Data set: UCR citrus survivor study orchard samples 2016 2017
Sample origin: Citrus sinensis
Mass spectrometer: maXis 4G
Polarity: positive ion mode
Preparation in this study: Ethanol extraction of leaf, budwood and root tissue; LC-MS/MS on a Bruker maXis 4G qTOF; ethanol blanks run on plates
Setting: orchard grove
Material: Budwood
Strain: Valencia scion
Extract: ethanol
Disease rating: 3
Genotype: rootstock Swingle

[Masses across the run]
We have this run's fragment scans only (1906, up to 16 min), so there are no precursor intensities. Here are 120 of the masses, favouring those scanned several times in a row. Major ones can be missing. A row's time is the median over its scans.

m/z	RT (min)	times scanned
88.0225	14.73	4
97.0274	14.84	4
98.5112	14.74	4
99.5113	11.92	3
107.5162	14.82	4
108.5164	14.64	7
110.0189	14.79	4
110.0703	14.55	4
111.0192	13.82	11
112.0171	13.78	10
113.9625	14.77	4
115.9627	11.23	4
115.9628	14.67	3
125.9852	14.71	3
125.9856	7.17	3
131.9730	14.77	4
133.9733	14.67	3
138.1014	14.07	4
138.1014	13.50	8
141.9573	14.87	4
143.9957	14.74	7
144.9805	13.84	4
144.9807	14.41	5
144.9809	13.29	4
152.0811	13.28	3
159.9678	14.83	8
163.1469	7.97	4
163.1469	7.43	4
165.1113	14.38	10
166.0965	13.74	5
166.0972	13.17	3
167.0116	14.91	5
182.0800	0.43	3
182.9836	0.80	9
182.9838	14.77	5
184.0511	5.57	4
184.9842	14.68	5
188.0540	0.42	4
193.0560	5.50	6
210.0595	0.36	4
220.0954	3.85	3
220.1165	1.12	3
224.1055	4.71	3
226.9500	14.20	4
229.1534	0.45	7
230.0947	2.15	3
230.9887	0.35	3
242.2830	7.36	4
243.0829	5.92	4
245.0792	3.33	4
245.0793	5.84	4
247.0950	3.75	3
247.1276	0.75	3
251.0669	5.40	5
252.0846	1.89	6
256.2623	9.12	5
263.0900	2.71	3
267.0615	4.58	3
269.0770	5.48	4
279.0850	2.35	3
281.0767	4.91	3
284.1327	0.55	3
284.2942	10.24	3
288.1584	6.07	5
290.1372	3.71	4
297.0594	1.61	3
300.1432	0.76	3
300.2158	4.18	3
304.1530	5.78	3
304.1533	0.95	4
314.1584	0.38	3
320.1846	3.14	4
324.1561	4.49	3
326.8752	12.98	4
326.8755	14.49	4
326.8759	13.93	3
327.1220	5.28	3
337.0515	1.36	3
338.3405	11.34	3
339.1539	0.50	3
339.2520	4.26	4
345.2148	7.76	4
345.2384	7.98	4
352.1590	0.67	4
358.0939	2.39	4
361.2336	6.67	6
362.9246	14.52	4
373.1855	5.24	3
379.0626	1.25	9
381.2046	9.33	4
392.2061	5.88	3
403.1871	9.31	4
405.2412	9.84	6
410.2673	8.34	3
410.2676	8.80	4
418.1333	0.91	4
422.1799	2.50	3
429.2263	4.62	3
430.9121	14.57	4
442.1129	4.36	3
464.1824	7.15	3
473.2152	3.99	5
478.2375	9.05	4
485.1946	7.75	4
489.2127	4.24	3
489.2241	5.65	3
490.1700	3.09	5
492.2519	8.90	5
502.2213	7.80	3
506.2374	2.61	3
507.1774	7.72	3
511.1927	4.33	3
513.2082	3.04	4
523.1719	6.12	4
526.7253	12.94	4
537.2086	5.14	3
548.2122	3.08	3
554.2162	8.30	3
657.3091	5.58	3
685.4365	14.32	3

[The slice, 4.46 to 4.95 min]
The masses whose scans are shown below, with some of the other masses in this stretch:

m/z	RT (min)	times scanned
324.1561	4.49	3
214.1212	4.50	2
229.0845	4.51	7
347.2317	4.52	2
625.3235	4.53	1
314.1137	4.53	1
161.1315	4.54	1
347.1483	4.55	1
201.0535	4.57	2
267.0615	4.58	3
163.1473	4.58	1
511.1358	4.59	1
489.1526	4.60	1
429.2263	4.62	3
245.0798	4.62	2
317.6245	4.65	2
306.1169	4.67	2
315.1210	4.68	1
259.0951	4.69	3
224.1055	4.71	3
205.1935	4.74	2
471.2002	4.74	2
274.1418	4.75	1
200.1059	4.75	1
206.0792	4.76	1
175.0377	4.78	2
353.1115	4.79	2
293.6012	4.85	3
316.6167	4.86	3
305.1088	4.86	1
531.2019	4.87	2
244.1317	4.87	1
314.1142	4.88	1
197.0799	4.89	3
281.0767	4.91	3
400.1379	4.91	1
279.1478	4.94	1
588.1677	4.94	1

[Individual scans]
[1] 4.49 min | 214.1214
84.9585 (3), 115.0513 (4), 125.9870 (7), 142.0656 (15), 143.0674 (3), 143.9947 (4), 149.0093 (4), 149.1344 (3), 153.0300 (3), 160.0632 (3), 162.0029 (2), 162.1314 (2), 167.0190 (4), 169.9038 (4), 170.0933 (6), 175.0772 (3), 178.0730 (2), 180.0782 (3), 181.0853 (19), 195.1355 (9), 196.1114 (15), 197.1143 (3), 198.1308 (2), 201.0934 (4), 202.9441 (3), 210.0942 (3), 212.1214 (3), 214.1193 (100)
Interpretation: Best ion formula, uncertain: C14H16NO+.

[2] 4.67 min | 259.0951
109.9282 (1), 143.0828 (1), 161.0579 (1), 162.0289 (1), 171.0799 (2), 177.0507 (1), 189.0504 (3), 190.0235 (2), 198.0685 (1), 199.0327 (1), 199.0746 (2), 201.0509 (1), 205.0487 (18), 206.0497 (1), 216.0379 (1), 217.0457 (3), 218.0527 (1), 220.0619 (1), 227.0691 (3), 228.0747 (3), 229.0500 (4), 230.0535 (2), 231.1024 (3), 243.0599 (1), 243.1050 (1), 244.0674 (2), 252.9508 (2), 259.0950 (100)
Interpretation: Composition C15H15O4+; not identified further. Confidence 0.95.
Fragment ions:
- 161.0579 = C10H9O2+ (C5H6O2 lost)
- 171.0799 = C12H11O+ (C3H4O3 lost)
- 199.0746 = C13H11O2+ (C2H4O2 lost)
- 205.0487 = C11H9O4+ (C4H6 lost)
- 227.0691 = C14H11O3+ (CH4O lost)
- 259.0950 = C15H15O4+ (precursor)

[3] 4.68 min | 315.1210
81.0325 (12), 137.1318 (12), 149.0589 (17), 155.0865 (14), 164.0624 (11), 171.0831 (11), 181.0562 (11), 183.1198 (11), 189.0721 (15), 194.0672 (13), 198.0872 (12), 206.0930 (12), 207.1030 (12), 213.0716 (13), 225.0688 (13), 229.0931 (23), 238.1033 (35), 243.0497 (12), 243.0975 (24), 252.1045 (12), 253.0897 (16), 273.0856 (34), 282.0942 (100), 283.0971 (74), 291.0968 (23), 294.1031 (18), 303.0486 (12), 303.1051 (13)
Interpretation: Best ion formula, uncertain: C18H19O5+. This scan alone may not settle the call. Much of the strong signal is not assigned to this ion.

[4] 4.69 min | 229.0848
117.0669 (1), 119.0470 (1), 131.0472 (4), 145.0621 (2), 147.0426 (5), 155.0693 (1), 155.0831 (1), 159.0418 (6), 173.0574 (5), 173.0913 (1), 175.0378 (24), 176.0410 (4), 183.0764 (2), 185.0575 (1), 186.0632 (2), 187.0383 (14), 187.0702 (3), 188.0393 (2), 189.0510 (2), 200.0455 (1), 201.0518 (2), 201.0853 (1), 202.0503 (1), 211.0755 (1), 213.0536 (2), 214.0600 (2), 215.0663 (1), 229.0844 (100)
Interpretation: Composition C14H13O3+; not identified further. Confidence 1.00.
Fragment ions:
- 119.0470 = C8H7O+
- 131.0472 = C9H7O+ (C5H6O2 lost)
- 147.0426 = C9H7O2+ (C5H6O lost)
- 155.0831 = C12H11+ (C2H2O3 lost)
- 159.0418 = C10H7O2+ (C4H6O lost)
- 173.0574 = C11H9O2+ (C3H4O lost)
- 175.0378 = C10H7O3+ (C4H6 lost)
- 185.0575 = C12H9O2+ (C2H4O lost)
- 187.0383 = C11H7O3+ (C3H6 lost)
- 201.0518 = C12H9O3+ (C2H4 lost)
- 211.0755 = C14H11O2+ (H2O lost)
- 213.0536 = C13H9O3+ (CH4 lost)
- 229.0844 = C14H13O3+ (precursor)

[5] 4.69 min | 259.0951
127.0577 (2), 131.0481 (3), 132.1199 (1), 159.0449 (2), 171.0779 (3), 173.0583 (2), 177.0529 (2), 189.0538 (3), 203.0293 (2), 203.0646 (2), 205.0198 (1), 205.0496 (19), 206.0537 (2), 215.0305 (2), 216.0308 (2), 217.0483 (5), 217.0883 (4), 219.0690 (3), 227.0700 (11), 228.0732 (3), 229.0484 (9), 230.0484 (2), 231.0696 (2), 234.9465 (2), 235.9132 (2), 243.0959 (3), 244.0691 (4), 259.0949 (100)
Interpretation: Composition C15H15O4+; not identified further. Confidence 0.90.
Fragment ions:
- 131.0481 = C9H7O+
- 171.0779 = C12H11O+ (C3H4O3 lost)
- 173.0583 = C11H9O2+ (C4H6O2 lost)
- 177.0529 = C10H9O3+ (C5H6O lost)
- 189.0538 = C11H9O3+ (C4H6O lost)
- 205.0496 = C11H9O4+ (C4H6 lost)
- 215.0305 = C12H7O4+ (C3H8 lost)
- 217.0483 = C12H9O4+ (C3H6 lost)
- 227.0700 = C14H11O3+ (CH4O lost)
- 229.0484 = C13H9O4+ (C2H6 lost)
- 259.0949 = C15H15O4+ (precursor)

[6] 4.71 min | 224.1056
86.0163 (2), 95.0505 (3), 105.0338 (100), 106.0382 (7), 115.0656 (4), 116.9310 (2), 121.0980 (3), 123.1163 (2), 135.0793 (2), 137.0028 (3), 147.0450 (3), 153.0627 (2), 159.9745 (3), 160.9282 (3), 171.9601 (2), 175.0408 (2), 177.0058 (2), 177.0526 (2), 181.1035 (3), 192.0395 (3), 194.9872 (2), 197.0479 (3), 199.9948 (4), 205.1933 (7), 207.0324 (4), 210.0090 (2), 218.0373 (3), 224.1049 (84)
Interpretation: Composition C15H14NO+; not identified further. This scan alone may not settle the call. Confidence 0.98.
Fragment ions:
- 105.0338 = C7H5O+
- 224.1049 = C15H14NO+ (precursor)

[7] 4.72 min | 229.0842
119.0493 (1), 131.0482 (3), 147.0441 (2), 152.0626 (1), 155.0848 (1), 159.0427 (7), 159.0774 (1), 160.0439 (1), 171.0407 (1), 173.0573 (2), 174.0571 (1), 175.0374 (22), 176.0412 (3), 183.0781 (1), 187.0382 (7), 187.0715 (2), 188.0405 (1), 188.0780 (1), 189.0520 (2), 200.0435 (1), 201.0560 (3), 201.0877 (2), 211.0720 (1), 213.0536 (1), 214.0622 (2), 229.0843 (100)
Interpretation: Composition C14H13O3+; not identified further. Confidence 1.00.
Fragment ions:
- 131.0482 = C9H7O+ (C5H6O2 lost)
- 147.0441 = C9H7O2+ (C5H6O lost)
- 155.0848 = C12H11+ (C2H2O3 lost)
- 159.0427 = C10H7O2+ (C4H6O lost)
- 173.0573 = C11H9O2+ (C3H4O lost)
- 175.0374 = C10H7O3+ (C4H6 lost)
- 183.0781 = C13H11O+ (CH2O2 lost)
- 187.0382 = C11H7O3+ (C3H6 lost)
- 189.0520 = C11H9O3+ (C3H4 lost)
- 201.0877 = C13H13O2+ (CO lost)
- 229.0843 = C14H13O3+ (precursor)

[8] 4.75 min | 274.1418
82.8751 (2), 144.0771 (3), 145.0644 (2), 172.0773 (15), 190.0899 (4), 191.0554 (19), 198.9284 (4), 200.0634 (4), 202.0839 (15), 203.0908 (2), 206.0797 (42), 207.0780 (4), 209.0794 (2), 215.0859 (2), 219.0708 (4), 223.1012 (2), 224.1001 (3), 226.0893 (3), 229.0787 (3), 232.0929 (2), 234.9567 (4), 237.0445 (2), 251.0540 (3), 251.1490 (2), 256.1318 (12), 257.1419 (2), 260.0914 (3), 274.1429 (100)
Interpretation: Best ion formula, uncertain: C16H20NO3+. This scan alone may not settle the call. Confidence 0.79.
Fragment ions:
- 145.0644 = C10H9O+
- 202.0839 = C12H12NO2+ (C4H8O lost)
- 206.0797 = C11H12NO3+ (C5H8 lost)
- 207.0780 = C15H11O+
- 256.1318 = C16H18NO2+ (H2O lost)
- 274.1429 = C16H20NO3+ (precursor)
Ranked candidates:
- Orijanone, COc1c(CC(=O)C(C)C)c(=O)n(C)c2ccccc12 as [M+H]+ 7%
- Edulinine, COc1c(CC(O)C(C)(C)O)c(=O)n(C)c2ccccc12 as [M+H-H2O]+ 5%
- other 88%

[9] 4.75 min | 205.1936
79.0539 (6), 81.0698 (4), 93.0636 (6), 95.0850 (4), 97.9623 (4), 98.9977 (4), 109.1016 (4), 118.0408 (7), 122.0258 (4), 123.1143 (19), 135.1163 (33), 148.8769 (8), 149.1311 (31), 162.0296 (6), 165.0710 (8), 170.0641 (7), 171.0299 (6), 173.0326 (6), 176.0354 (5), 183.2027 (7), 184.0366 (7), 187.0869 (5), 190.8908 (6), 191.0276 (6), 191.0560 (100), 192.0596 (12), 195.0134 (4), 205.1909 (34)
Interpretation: Composition C15H25+; not identified further. This scan alone may not settle the call. Much of the strong signal is not assigned to this ion.

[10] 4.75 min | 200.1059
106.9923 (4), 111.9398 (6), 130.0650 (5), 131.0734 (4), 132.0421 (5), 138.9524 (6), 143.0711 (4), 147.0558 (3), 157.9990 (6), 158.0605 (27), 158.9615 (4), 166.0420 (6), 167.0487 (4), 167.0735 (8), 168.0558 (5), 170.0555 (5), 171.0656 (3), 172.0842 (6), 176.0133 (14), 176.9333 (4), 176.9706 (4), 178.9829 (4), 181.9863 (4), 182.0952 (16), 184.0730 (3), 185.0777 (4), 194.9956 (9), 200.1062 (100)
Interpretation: Best ion formula, uncertain: C13H14NO+.

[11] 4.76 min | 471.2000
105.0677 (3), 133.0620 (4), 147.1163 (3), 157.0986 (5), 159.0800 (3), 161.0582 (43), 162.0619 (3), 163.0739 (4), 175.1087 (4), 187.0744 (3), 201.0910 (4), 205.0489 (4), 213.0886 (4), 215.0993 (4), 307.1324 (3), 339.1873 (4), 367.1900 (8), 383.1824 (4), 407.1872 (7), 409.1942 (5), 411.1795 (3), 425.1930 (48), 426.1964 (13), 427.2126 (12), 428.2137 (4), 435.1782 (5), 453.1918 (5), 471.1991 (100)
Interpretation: Tentative: Limonin (C26H30O8, [M+H]+), CC1(C)OC2CC(=O)OCC23C1CC(=O)C1(C)C3CCC2(C)C(c3ccoc3)OC(=O)C3OC321, or a close isomer. (Lipids and lipid-like molecules / Prenol lipids).
Fragment ions:
- 105.0677 = C8H9+
- 157.0986 = C12H13+
- 159.0800 = C11H11O+
- 161.0582 = C10H9O2+
- 163.0739 = C10H11O2+
- 187.0744 = C12H11O2+
- 201.0910 = C13H13O2+
- 205.0489 = C11H9O4+
- 213.0886 = C14H13O2+
- 367.1900 = C23H27O4+
- 383.1824 = C23H27O5+ (C3H4O3 lost)
- 411.1795 = C24H27O6+ (C2H4O2 lost)
- 425.1930 = C25H29O6+ (CH2O2 lost)
- 435.1782 = C26H27O6+ (2 H2O lost)
- 471.1991 = C26H31O8+ (precursor)

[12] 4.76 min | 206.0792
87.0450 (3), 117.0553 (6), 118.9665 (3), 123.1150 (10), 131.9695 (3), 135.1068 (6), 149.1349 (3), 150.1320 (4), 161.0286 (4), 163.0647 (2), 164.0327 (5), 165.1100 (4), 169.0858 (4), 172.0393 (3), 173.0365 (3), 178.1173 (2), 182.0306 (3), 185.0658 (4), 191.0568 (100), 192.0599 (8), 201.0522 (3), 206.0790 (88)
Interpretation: Likely formula C11H11NO3 ([M+H]+, ion C11H12NO3+). This scan alone may not settle the call. Confidence 0.90.
Fragment ions:
- 164.0327 = C8H6NO3+ (C3H6 lost)
- 206.0790 = C11H12NO3+ (precursor)

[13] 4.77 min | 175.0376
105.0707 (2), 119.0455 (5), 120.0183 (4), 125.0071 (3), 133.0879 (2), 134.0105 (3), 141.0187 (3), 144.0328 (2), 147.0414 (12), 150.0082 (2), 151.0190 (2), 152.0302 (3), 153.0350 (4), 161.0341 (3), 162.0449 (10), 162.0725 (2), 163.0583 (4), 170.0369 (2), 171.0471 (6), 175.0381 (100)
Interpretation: Best ion formula, uncertain: C10H7O3+. This scan alone may not settle the call.

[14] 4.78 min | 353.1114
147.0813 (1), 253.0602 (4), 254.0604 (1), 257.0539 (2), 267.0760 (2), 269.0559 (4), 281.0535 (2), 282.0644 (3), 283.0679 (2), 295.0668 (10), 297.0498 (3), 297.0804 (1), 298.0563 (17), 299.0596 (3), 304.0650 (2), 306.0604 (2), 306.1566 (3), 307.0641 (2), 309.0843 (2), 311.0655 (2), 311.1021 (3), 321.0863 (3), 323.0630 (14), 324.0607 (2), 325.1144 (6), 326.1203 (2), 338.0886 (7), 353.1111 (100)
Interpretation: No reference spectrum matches. Formula candidates: C19H17N2O5+, score 0.30. Mass differences fit CO to 325.1144.

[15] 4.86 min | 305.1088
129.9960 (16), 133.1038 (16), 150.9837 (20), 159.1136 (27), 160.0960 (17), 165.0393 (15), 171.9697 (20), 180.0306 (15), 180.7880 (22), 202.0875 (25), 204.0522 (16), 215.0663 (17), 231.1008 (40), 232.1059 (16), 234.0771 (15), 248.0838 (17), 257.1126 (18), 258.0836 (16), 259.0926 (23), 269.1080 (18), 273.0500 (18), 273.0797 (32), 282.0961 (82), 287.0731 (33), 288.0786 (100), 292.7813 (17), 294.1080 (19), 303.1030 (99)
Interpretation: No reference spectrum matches. No confident formula. Mass differences fit NH3 to 288.0786, CH4O to 273.0797.

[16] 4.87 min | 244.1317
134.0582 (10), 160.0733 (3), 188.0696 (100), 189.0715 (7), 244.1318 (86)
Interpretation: Likely formula C15H17NO2 ([M+H]+, ion C15H18NO2+). Confidence 0.99. Likely class: Quinolines and derivatives.
Fragment ions:
- 134.0582 = C8H8NO+
- 188.0696 = C11H10NO2+ (C4H8 lost)
- 244.1318 = C15H18NO2+ (precursor)
Ranked candidates for C15H17NO2 [M+H]+:
- Cn1c(=O)c2c(c3ccccc31)OC(C)(C)CC2 20%
- other 80%

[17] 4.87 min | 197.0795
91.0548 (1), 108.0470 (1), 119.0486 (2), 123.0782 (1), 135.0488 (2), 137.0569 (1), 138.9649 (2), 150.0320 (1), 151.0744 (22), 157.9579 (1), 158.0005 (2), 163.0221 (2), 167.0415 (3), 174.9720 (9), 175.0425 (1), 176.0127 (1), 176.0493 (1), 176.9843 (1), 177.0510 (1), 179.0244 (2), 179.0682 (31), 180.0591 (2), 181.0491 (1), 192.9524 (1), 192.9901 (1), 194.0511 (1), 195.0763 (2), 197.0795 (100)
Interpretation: Likely formula C10H12O4 ([M+H]+, ion C10H13O4+). Confidence 0.83.
Fragment ions:
- 91.0548 = C7H7+
- 119.0486 = C8H7O+ (C2H6O3 lost)
- 123.0782 = C8H11O+ (C2H2O3 lost)
- 151.0744 = C9H11O2+ (CH2O2 lost)
- 179.0682 = C10H11O3+ (H2O lost)
- 181.0491 = C9H9O4+ (CH4 lost)
Ranked candidates for C10H12O4 [M+H]+:
- Xanthoxylin, COc1cc(O)c(C(C)=O)c(OC)c1 34%
- 6-[(E)-3-hydroxyprop-1-enyl]-4-methoxy-5-methylpyran-2-one, COc1cc(=O)oc(C=CCO)c1C 8%
- Hydroxypestalopyrone, COc1cc(C(C)=CCO)oc(=O)c1 3%
- CC=C(CO)c1cc(OC)cc(=O)o1 (in silico) 3%
- other 52%

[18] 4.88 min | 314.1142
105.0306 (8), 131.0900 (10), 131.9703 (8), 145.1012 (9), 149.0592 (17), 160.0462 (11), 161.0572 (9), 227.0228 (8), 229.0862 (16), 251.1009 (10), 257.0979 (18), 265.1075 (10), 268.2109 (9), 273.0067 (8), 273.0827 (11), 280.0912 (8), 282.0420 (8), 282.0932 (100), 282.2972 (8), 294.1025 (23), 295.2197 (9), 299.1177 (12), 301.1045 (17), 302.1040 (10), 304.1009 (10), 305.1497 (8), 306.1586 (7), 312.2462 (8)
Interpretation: Best ion formula, uncertain: C15H21ClNO4+. This scan alone may not settle the call. Much of the strong signal is not assigned to this ion.

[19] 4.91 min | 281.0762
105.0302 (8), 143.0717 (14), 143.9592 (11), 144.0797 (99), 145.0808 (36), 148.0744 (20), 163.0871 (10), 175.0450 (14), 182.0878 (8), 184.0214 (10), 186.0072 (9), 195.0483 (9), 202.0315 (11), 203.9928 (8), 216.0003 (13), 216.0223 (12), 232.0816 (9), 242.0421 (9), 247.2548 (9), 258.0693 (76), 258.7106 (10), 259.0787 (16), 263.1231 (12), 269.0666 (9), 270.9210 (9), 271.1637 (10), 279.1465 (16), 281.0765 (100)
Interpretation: Best ion formula, uncertain: C15H14NaO4+. This ion alone may not settle the call. Much of the strong signal is not assigned to this ion.

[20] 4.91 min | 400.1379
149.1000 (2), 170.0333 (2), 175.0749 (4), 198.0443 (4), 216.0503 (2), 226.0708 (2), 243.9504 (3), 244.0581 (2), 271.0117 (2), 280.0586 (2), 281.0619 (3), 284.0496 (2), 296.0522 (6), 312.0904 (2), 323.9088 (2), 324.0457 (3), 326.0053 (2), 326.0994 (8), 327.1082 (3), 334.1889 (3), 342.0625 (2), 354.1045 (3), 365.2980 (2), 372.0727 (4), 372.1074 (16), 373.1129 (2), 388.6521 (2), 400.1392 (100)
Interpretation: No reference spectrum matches. Formula candidates: C21H22NO7+, score 0.62. Assuming C21H22NO7+: assigned ions: 372.1074 C19H18NO7+, 326.0994 C18H16NO5+, 296.0522 C16H10NO5+, 281.0619 C13H13O7+, 280.0586 C16H10NO4+, 244.0581 C13H10NO4+, 226.0708 C10H12NO5+, 216.0503 C8H10NO6+, 175.0749 C11H11O2+.

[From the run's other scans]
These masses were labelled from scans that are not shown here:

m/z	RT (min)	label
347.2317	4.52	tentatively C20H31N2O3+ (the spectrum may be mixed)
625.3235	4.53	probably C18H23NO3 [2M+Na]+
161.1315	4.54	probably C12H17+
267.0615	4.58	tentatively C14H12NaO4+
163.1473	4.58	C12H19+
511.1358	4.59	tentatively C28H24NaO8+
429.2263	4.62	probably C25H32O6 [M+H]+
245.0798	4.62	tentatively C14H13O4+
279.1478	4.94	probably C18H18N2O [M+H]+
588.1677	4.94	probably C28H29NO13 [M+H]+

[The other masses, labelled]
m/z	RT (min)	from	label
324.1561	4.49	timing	probably [M+Na]+ of the molecule that gives 625.3235 (C18H23NO3)
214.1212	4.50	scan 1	tentatively C14H16NO+
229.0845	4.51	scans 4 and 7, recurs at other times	C14H13O3+ (perhaps background, or a peak's tail)
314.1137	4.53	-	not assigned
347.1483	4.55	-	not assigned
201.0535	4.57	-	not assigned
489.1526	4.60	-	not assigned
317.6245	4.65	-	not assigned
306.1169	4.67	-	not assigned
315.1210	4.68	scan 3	tentatively C18H19O5+ (the spectrum may be mixed)
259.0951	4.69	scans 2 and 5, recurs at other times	C15H15O4+ (perhaps background, or a peak's tail)
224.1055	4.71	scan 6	probably C15H14NO+
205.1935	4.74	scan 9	probably C15H25+ (the spectrum may be mixed)
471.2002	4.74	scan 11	tentatively Limonin or an isomer, C26H30O8 [M+H]+
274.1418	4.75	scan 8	tentatively C16H20NO3+
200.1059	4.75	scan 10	tentatively C13H14NO+
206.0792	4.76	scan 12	probably C11H11NO3 [M+H]+
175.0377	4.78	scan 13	tentatively C10H7O3+
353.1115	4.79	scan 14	not assigned
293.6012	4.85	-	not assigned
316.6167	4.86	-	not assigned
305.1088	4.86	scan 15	not assigned
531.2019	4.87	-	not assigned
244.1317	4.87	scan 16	probably C15H17NO2 [M+H]+
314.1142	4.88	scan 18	tentatively C15H21ClNO4+ (the spectrum may be mixed)
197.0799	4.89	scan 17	probably C10H12O4 [M+H]+
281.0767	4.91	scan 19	tentatively C15H14NaO4+ (the spectrum may be mixed)
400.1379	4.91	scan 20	not assigned

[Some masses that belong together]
- At 4.53 min, 2 masses probably come from one molecule, C18H23NO3: 625.3235 [2M+Na]+ and 324.1561 [M+Na]+.